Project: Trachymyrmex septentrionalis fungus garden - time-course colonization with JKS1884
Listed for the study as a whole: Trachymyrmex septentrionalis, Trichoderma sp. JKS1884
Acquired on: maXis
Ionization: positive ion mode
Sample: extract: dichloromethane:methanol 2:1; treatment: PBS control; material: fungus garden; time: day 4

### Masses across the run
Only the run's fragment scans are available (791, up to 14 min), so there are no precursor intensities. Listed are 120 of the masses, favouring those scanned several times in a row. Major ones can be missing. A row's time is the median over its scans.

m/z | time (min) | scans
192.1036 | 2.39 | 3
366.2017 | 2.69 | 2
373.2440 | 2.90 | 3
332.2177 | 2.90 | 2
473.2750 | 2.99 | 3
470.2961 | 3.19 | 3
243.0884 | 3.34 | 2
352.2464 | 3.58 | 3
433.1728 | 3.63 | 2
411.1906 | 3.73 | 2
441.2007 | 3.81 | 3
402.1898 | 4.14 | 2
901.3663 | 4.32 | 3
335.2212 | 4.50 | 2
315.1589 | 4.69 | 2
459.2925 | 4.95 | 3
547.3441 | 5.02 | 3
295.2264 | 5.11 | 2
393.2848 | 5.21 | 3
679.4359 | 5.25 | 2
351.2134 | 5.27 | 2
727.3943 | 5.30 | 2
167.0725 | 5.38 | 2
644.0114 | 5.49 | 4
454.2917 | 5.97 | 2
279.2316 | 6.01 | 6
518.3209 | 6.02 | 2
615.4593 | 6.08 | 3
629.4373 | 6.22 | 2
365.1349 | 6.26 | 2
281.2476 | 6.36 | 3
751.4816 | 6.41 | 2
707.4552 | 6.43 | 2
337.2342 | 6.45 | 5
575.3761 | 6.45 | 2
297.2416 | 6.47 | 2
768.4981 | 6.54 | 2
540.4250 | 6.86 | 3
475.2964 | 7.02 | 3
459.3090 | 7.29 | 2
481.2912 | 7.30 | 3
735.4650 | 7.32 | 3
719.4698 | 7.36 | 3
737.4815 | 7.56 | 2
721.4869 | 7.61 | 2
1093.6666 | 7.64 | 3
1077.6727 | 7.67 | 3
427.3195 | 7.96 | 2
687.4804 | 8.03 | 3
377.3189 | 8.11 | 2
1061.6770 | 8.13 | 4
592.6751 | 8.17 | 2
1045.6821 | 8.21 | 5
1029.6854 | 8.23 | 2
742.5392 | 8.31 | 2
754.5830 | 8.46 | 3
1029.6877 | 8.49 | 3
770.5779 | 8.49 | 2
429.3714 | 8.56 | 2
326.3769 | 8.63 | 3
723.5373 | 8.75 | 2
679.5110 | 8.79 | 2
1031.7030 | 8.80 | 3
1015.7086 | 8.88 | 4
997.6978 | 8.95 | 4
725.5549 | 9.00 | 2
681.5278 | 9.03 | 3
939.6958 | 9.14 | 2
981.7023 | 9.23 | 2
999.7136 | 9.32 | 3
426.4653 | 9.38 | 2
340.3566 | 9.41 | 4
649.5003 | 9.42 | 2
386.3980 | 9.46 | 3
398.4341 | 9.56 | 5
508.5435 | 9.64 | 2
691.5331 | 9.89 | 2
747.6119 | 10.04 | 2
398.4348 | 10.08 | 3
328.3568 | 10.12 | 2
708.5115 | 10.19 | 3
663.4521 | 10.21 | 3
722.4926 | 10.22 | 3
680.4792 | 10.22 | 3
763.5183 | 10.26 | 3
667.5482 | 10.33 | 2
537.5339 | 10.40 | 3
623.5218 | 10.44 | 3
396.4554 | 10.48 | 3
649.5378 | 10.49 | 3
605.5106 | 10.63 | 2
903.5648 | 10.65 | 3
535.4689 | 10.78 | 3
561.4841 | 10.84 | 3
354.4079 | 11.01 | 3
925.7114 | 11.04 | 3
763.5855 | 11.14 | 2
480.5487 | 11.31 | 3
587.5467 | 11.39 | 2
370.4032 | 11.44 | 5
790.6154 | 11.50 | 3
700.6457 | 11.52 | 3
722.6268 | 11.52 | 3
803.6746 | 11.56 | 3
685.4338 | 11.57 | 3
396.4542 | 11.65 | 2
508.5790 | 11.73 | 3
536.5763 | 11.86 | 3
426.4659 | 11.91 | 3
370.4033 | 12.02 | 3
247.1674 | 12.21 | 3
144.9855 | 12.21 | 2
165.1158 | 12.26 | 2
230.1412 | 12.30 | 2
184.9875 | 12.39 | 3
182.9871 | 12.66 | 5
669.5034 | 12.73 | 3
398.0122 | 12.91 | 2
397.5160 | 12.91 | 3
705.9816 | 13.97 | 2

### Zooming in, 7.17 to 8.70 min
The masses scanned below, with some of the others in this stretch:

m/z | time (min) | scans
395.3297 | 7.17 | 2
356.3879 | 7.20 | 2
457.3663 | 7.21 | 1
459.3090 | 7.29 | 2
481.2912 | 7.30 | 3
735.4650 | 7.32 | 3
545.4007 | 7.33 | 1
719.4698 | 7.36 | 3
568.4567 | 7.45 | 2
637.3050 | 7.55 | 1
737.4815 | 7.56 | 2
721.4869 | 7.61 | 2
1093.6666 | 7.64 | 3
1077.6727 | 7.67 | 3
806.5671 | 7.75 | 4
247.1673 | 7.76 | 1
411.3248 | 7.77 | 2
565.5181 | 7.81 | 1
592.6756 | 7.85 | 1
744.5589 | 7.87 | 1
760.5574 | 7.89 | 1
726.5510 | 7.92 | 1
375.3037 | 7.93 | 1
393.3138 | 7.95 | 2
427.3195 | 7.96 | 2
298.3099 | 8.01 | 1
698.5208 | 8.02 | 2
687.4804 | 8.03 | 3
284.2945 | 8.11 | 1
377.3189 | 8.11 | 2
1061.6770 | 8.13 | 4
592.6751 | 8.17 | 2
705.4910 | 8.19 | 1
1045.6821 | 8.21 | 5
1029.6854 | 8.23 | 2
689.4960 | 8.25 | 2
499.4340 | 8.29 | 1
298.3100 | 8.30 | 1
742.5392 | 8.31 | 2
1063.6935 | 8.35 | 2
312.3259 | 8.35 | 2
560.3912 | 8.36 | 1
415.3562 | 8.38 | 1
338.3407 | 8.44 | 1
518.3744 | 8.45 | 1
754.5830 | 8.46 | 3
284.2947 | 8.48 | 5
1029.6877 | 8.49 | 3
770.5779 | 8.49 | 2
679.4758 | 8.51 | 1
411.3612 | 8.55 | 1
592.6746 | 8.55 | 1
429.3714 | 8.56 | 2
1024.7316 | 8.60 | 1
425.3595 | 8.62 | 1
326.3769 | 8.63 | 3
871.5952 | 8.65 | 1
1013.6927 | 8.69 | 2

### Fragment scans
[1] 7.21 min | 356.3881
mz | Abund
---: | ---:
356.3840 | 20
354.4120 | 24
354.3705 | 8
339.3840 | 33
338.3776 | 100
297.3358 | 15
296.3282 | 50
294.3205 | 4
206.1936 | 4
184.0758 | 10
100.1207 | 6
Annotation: The ion is C23H50NO+. This scan alone may not settle the call.

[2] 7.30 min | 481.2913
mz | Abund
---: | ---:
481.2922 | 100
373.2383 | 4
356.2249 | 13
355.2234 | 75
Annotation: Best ion formula, uncertain: C28H42NaO5+. This scan alone may not settle the call.

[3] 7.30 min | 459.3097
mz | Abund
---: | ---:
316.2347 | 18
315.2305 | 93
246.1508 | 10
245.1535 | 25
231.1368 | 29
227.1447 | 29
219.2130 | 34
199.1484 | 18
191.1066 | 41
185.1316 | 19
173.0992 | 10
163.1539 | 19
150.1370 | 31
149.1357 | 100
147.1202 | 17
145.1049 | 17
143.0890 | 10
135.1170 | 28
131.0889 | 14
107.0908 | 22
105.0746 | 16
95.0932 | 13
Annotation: The ion is C28H43O5+. This scan alone may not settle the call.

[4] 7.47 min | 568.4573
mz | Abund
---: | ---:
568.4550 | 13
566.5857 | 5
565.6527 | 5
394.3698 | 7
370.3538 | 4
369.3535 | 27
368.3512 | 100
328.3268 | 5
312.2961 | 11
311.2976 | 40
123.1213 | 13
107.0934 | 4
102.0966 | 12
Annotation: Best ion formula, uncertain: C33H62NO6+. This scan alone may not settle the call.

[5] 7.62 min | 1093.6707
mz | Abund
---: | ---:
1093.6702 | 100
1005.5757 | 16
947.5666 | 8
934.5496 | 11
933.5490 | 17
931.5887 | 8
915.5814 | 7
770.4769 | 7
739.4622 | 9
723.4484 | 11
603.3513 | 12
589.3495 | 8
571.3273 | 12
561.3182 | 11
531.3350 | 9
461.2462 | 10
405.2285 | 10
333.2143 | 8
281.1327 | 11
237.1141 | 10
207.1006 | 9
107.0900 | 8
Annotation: Tentatively the lipid PI 52:10 (C61H99O13P, [M+Na]+). This ion alone may not settle the call.
Peak formulas, by exact mass:
  m/z 1093.6702 C61H99NaO13P+ (precursor)
  m/z 931.5887 C54H85NaO9P+ (loss of C7H14O4)
  m/z 237.1141 C13H17O4+
  m/z 207.1006 C10H16NaO3+

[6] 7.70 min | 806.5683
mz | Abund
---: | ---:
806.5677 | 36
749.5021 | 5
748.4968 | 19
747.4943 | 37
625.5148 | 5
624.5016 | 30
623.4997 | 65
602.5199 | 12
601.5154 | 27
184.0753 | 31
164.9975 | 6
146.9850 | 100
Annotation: Best ion formula, uncertain: C44H82NNaO8P+.
Peak formulas, by exact mass:
  m/z 806.5677 C44H82NNaO8P+ (precursor)
  m/z 748.4968 C40H72NNaO8P+ (loss of C4H10)
  m/z 747.4943 C41H73NaO8P+ (loss of C3H9N)
  m/z 146.9850 C4H4O4P+

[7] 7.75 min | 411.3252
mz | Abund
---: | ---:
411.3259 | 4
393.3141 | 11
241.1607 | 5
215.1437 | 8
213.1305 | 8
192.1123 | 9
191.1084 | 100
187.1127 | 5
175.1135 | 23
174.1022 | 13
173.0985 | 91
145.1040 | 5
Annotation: The ion is C28H43O2+. This scan alone may not settle the call.
Peak formulas, by exact mass:
  m/z 411.3259 C28H43O2+ (precursor)
  m/z 241.1607 C17H21O+ (loss of C11H22O)
  m/z 215.1437 C15H19O+ (loss of C13H24O)
  m/z 191.1084 C12H15O2+
  m/z 187.1127 C13H15O+
  m/z 175.1135 C12H15O+

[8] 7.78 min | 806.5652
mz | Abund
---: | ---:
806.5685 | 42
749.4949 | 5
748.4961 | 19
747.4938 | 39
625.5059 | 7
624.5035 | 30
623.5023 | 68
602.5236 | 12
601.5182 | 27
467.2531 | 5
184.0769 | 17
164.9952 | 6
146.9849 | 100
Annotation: Best ion formula, uncertain: C44H82NNaO8P+.
Peak formulas, by exact mass:
  m/z 806.5685 C44H82NNaO8P+ (precursor)
  m/z 747.4938 C41H73NaO8P+ (loss of C3H9N)
  m/z 184.0769 C12H10NO+
  m/z 146.9849 C4H4O4P+

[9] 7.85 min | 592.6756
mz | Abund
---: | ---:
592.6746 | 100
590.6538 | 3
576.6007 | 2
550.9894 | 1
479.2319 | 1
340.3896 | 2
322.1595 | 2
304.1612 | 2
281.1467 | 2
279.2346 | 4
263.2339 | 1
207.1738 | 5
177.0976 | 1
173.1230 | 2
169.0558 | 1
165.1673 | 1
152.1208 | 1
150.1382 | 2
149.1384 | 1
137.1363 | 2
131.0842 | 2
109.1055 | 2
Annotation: The ion is C41H86N+. This scan alone may not settle the call.

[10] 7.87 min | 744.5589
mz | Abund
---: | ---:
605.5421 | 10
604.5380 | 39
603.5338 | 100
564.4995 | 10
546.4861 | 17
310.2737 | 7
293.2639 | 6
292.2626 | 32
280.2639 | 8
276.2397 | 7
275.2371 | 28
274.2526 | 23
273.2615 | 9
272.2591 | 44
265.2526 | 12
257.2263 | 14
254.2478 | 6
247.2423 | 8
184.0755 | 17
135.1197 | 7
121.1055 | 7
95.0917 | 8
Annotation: Best ion formula, uncertain: C41H78NO10+.
Peak formulas, by exact mass:
  m/z 603.5338 C39H71O4+ (loss of C2H7NO6)
  m/z 564.4995 C35H66NO4+ (loss of C6H12O6)
  m/z 310.2737 C19H36NO2+
  m/z 280.2639 C18H34NO+
  m/z 275.2371 C19H31O+
  m/z 274.2526 C19H32N+
  m/z 272.2591 C16H34NO2+
  m/z 265.2526 C18H33O+
  m/z 257.2263 C19H29+
  m/z 254.2478 C16H32NO+
  m/z 247.2423 C18H31+
  m/z 184.0755 C12H10NO+

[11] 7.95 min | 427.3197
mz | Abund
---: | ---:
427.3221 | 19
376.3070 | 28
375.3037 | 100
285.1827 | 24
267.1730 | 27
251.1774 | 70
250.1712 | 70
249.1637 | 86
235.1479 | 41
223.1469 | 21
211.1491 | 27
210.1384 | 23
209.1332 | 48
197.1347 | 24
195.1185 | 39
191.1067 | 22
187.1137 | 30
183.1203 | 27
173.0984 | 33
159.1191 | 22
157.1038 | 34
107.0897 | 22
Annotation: The ion is C28H43O3+. This scan alone may not settle the call.

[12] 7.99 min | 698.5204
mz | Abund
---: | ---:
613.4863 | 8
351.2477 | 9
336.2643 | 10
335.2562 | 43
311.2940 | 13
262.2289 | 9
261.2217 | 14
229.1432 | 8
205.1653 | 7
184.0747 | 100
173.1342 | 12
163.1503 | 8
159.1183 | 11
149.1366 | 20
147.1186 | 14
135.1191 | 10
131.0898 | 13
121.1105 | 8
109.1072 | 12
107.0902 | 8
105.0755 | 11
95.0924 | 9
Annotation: Low-mass fragments fit 173.1342 C13H17+, 159.1183 C12H15+, 147.1186 C11H15+. Formula: undetermined. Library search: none.

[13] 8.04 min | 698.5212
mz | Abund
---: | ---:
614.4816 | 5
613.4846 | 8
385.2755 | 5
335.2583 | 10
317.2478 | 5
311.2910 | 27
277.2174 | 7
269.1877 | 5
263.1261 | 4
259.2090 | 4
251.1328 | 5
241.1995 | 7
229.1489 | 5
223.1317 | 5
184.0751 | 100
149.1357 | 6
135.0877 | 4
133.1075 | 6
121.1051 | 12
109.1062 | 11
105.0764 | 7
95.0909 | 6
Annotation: Best ion formula, uncertain: C38H73N3O6P+.
Peak formulas, by exact mass:
  m/z 277.2174 C18H29O2+
  m/z 184.0751 C5H15NO4P+

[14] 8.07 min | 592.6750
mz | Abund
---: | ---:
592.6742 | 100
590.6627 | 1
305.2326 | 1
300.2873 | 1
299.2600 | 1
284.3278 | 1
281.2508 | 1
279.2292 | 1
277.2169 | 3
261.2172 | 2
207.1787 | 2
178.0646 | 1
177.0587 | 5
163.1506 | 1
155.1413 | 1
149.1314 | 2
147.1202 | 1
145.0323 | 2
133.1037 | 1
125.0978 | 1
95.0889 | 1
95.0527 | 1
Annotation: The ion is C41H86N+. This scan alone may not settle the call.

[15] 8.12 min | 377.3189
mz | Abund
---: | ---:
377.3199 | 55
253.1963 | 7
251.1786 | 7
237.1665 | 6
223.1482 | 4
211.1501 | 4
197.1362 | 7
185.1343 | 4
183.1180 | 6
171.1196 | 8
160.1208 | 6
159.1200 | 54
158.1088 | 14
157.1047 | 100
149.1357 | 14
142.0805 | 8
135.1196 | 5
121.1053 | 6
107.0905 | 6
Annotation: The ion is C28H41+. This scan alone may not settle the call. Some main peaks are unassigned, so the spectrum may be mixed.

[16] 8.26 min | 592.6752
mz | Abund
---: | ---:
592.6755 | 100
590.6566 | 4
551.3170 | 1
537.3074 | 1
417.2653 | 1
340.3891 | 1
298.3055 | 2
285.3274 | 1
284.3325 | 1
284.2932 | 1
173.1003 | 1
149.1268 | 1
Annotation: Best ion formula, uncertain: C41H86N+.

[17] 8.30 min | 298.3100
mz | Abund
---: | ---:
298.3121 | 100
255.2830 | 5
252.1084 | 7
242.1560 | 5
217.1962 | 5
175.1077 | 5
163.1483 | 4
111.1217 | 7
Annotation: Best ion formula, uncertain: C19H40NO+.

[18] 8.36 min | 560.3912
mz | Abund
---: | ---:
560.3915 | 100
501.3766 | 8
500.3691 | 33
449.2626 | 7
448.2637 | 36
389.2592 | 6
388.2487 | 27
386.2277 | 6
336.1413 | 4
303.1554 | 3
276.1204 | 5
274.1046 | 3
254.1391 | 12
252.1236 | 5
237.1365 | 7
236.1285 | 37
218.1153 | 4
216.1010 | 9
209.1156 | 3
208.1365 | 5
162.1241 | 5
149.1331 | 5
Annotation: C31H55NNaO6+; most likely C31H55NO6 as [M+Na]+. No structure assigned.
Peak formulas, by exact mass:
  m/z 560.3915 C31H55NNaO6+ (precursor)
  m/z 388.2487 C21H35NNaO4+ (loss of C10H20O2)
  m/z 336.1413 C15H23NNaO6+
  m/z 276.1204 C13H19NNaO4+
  m/z 274.1046 C13H17NNaO4+
  m/z 237.1365 C13H19NO3+•
  m/z 218.1153 C11H17NNaO2+
  m/z 216.1010 C11H15NNaO2+
  m/z 209.1156 C10H18NaO3+
  m/z 149.1331 C11H17+

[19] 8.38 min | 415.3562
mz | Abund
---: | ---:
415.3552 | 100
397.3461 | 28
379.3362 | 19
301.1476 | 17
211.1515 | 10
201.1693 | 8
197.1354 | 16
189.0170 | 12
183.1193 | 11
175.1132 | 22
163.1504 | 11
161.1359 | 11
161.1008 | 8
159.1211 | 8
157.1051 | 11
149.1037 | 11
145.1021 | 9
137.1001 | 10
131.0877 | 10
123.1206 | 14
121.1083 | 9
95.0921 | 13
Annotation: Losses from the precursor: 2 H2O to 379.3362. Low-mass fragments fit 145.1021 C11H13+. Formula candidates: C28H47O2+ 0.49. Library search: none.

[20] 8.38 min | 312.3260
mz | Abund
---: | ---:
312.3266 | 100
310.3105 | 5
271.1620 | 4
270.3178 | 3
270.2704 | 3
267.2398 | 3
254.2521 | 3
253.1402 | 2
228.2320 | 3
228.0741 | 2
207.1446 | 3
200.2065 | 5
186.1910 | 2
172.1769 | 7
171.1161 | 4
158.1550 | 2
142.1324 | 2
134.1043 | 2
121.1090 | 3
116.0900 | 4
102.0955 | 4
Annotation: Best ion formula, uncertain: C20H42NO+. This scan alone may not settle the call.

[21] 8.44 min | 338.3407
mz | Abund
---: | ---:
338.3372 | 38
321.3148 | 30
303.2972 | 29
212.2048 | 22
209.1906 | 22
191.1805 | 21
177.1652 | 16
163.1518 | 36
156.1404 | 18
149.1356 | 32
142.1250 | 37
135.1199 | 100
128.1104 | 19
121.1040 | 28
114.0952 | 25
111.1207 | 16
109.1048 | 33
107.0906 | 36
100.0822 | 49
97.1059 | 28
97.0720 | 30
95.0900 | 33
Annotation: The ion is C22H44NO+. Some main peaks are unassigned, so the spectrum may be mixed.

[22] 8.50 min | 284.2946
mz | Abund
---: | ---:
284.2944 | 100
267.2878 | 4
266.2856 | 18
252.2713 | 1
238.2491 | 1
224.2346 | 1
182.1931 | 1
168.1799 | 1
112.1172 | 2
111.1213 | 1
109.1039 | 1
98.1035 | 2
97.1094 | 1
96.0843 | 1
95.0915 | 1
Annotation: C18H38NO+; most likely C18H37NO as [M+H]+. No structure assigned. This scan alone may not settle the call.
Peak formulas, by exact mass:
  m/z 284.2944 C18H38NO+ (precursor)
  m/z 266.2856 C18H36N+ (loss of H2O)
  m/z 252.2713 C17H34N+ (loss of CH4O)

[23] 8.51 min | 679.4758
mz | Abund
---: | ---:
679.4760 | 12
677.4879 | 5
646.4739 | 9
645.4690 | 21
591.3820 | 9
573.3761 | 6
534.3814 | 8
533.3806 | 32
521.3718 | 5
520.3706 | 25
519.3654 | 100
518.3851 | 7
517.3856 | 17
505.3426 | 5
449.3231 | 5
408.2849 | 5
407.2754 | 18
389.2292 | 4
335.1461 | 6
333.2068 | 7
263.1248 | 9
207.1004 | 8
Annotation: Best ion formula, uncertain: C37H68NaO9+.
Peak formulas, by exact mass:
  m/z 679.4760 C37H68NaO9+ (precursor)
  m/z 533.3806 C30H54NaO6+ (loss of C7H14O3)
  m/z 519.3654 C29H52NaO6+ (loss of C8H16O3)
  m/z 517.3856 C30H54NaO5+ (loss of C7H14O4)
  m/z 505.3426 C26H49O9+ (loss of C11H19Na)
  m/z 449.3231 C25H46NaO5+
  m/z 389.2292 C21H34NaO5+
  m/z 207.1004 C10H16NaO3+

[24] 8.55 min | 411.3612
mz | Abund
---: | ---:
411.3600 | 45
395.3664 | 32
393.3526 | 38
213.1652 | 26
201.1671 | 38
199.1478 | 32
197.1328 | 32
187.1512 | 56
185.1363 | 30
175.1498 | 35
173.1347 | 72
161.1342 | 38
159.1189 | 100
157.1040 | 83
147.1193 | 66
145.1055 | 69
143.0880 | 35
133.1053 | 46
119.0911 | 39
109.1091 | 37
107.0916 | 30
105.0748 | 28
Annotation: The ion is C29H47O+. This scan alone may not settle the call. Some main peaks are unassigned, so the spectrum may be mixed.

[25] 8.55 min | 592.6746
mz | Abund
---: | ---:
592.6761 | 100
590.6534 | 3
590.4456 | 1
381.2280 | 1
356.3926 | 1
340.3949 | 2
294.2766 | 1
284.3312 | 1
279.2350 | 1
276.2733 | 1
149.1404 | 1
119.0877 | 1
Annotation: Best ion formula, uncertain: C41H86N+. This scan alone may not settle the call.

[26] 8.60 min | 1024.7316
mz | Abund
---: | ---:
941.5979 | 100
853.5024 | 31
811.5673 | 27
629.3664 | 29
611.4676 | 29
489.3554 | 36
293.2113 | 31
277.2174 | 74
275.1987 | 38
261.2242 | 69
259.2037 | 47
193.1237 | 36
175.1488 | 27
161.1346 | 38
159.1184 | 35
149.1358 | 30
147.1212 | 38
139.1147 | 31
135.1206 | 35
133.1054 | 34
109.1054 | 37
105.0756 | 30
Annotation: Low-mass fragments fit 159.1184 C12H15+. Formula: undetermined. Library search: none.

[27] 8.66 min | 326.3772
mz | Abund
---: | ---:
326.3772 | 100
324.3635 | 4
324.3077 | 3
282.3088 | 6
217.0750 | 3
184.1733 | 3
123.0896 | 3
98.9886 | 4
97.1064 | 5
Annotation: Best ion formula, uncertain: C22H48N+.

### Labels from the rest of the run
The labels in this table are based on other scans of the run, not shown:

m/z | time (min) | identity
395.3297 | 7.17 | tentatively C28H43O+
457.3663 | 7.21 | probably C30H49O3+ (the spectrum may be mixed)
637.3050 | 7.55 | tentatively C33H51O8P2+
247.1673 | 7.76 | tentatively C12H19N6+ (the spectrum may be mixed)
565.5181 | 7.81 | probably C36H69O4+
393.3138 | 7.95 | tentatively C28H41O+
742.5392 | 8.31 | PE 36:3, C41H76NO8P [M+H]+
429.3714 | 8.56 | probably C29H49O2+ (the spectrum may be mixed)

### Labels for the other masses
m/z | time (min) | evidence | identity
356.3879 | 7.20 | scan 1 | probably C23H50NO+
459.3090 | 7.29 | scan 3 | probably C28H43O5+
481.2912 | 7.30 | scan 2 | tentatively C28H42NaO5+
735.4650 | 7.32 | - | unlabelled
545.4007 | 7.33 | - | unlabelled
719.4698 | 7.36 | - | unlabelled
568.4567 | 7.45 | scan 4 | tentatively C33H62NO6+
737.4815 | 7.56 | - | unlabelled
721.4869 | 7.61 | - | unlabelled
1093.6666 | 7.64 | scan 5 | tentatively PI 52:10, C61H99O13P [M+Na]+
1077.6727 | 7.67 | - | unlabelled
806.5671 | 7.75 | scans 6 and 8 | tentatively C44H82NNaO8P+
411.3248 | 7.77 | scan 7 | probably C28H43O2+
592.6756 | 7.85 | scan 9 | probably C41H86N+
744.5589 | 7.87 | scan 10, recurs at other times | tentatively C41H78NO10+ (perhaps background, or a peak's tail)
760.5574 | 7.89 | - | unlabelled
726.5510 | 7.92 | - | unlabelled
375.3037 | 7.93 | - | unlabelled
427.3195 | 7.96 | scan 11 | probably C28H43O3+
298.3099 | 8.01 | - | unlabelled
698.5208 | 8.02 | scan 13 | tentatively C38H73N3O6P+
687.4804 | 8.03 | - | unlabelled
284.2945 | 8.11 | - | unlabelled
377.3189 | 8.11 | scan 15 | probably C28H41+ (the spectrum may be mixed)
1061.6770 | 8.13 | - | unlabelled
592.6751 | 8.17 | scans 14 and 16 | probably C41H86N+
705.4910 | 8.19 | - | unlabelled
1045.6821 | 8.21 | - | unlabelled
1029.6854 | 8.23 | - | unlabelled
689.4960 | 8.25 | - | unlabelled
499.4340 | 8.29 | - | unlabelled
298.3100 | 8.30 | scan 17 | tentatively C19H40NO+
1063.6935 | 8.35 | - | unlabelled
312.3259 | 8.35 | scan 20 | tentatively C20H42NO+
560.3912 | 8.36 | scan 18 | probably C31H55NO6 [M+Na]+
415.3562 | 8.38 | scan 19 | unlabelled
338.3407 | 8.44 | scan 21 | probably C22H44NO+ (the spectrum may be mixed)
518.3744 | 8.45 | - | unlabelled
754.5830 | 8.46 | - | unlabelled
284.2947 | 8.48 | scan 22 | probably C18H37NO [M+H]+
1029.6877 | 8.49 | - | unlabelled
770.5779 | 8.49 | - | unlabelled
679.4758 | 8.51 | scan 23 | tentatively C37H68NaO9+
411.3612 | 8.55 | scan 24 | probably C29H47O+ (the spectrum may be mixed)
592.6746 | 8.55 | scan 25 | tentatively C41H86N+
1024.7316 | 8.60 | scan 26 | unlabelled
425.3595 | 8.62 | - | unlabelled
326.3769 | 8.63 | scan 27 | tentatively C22H48N+
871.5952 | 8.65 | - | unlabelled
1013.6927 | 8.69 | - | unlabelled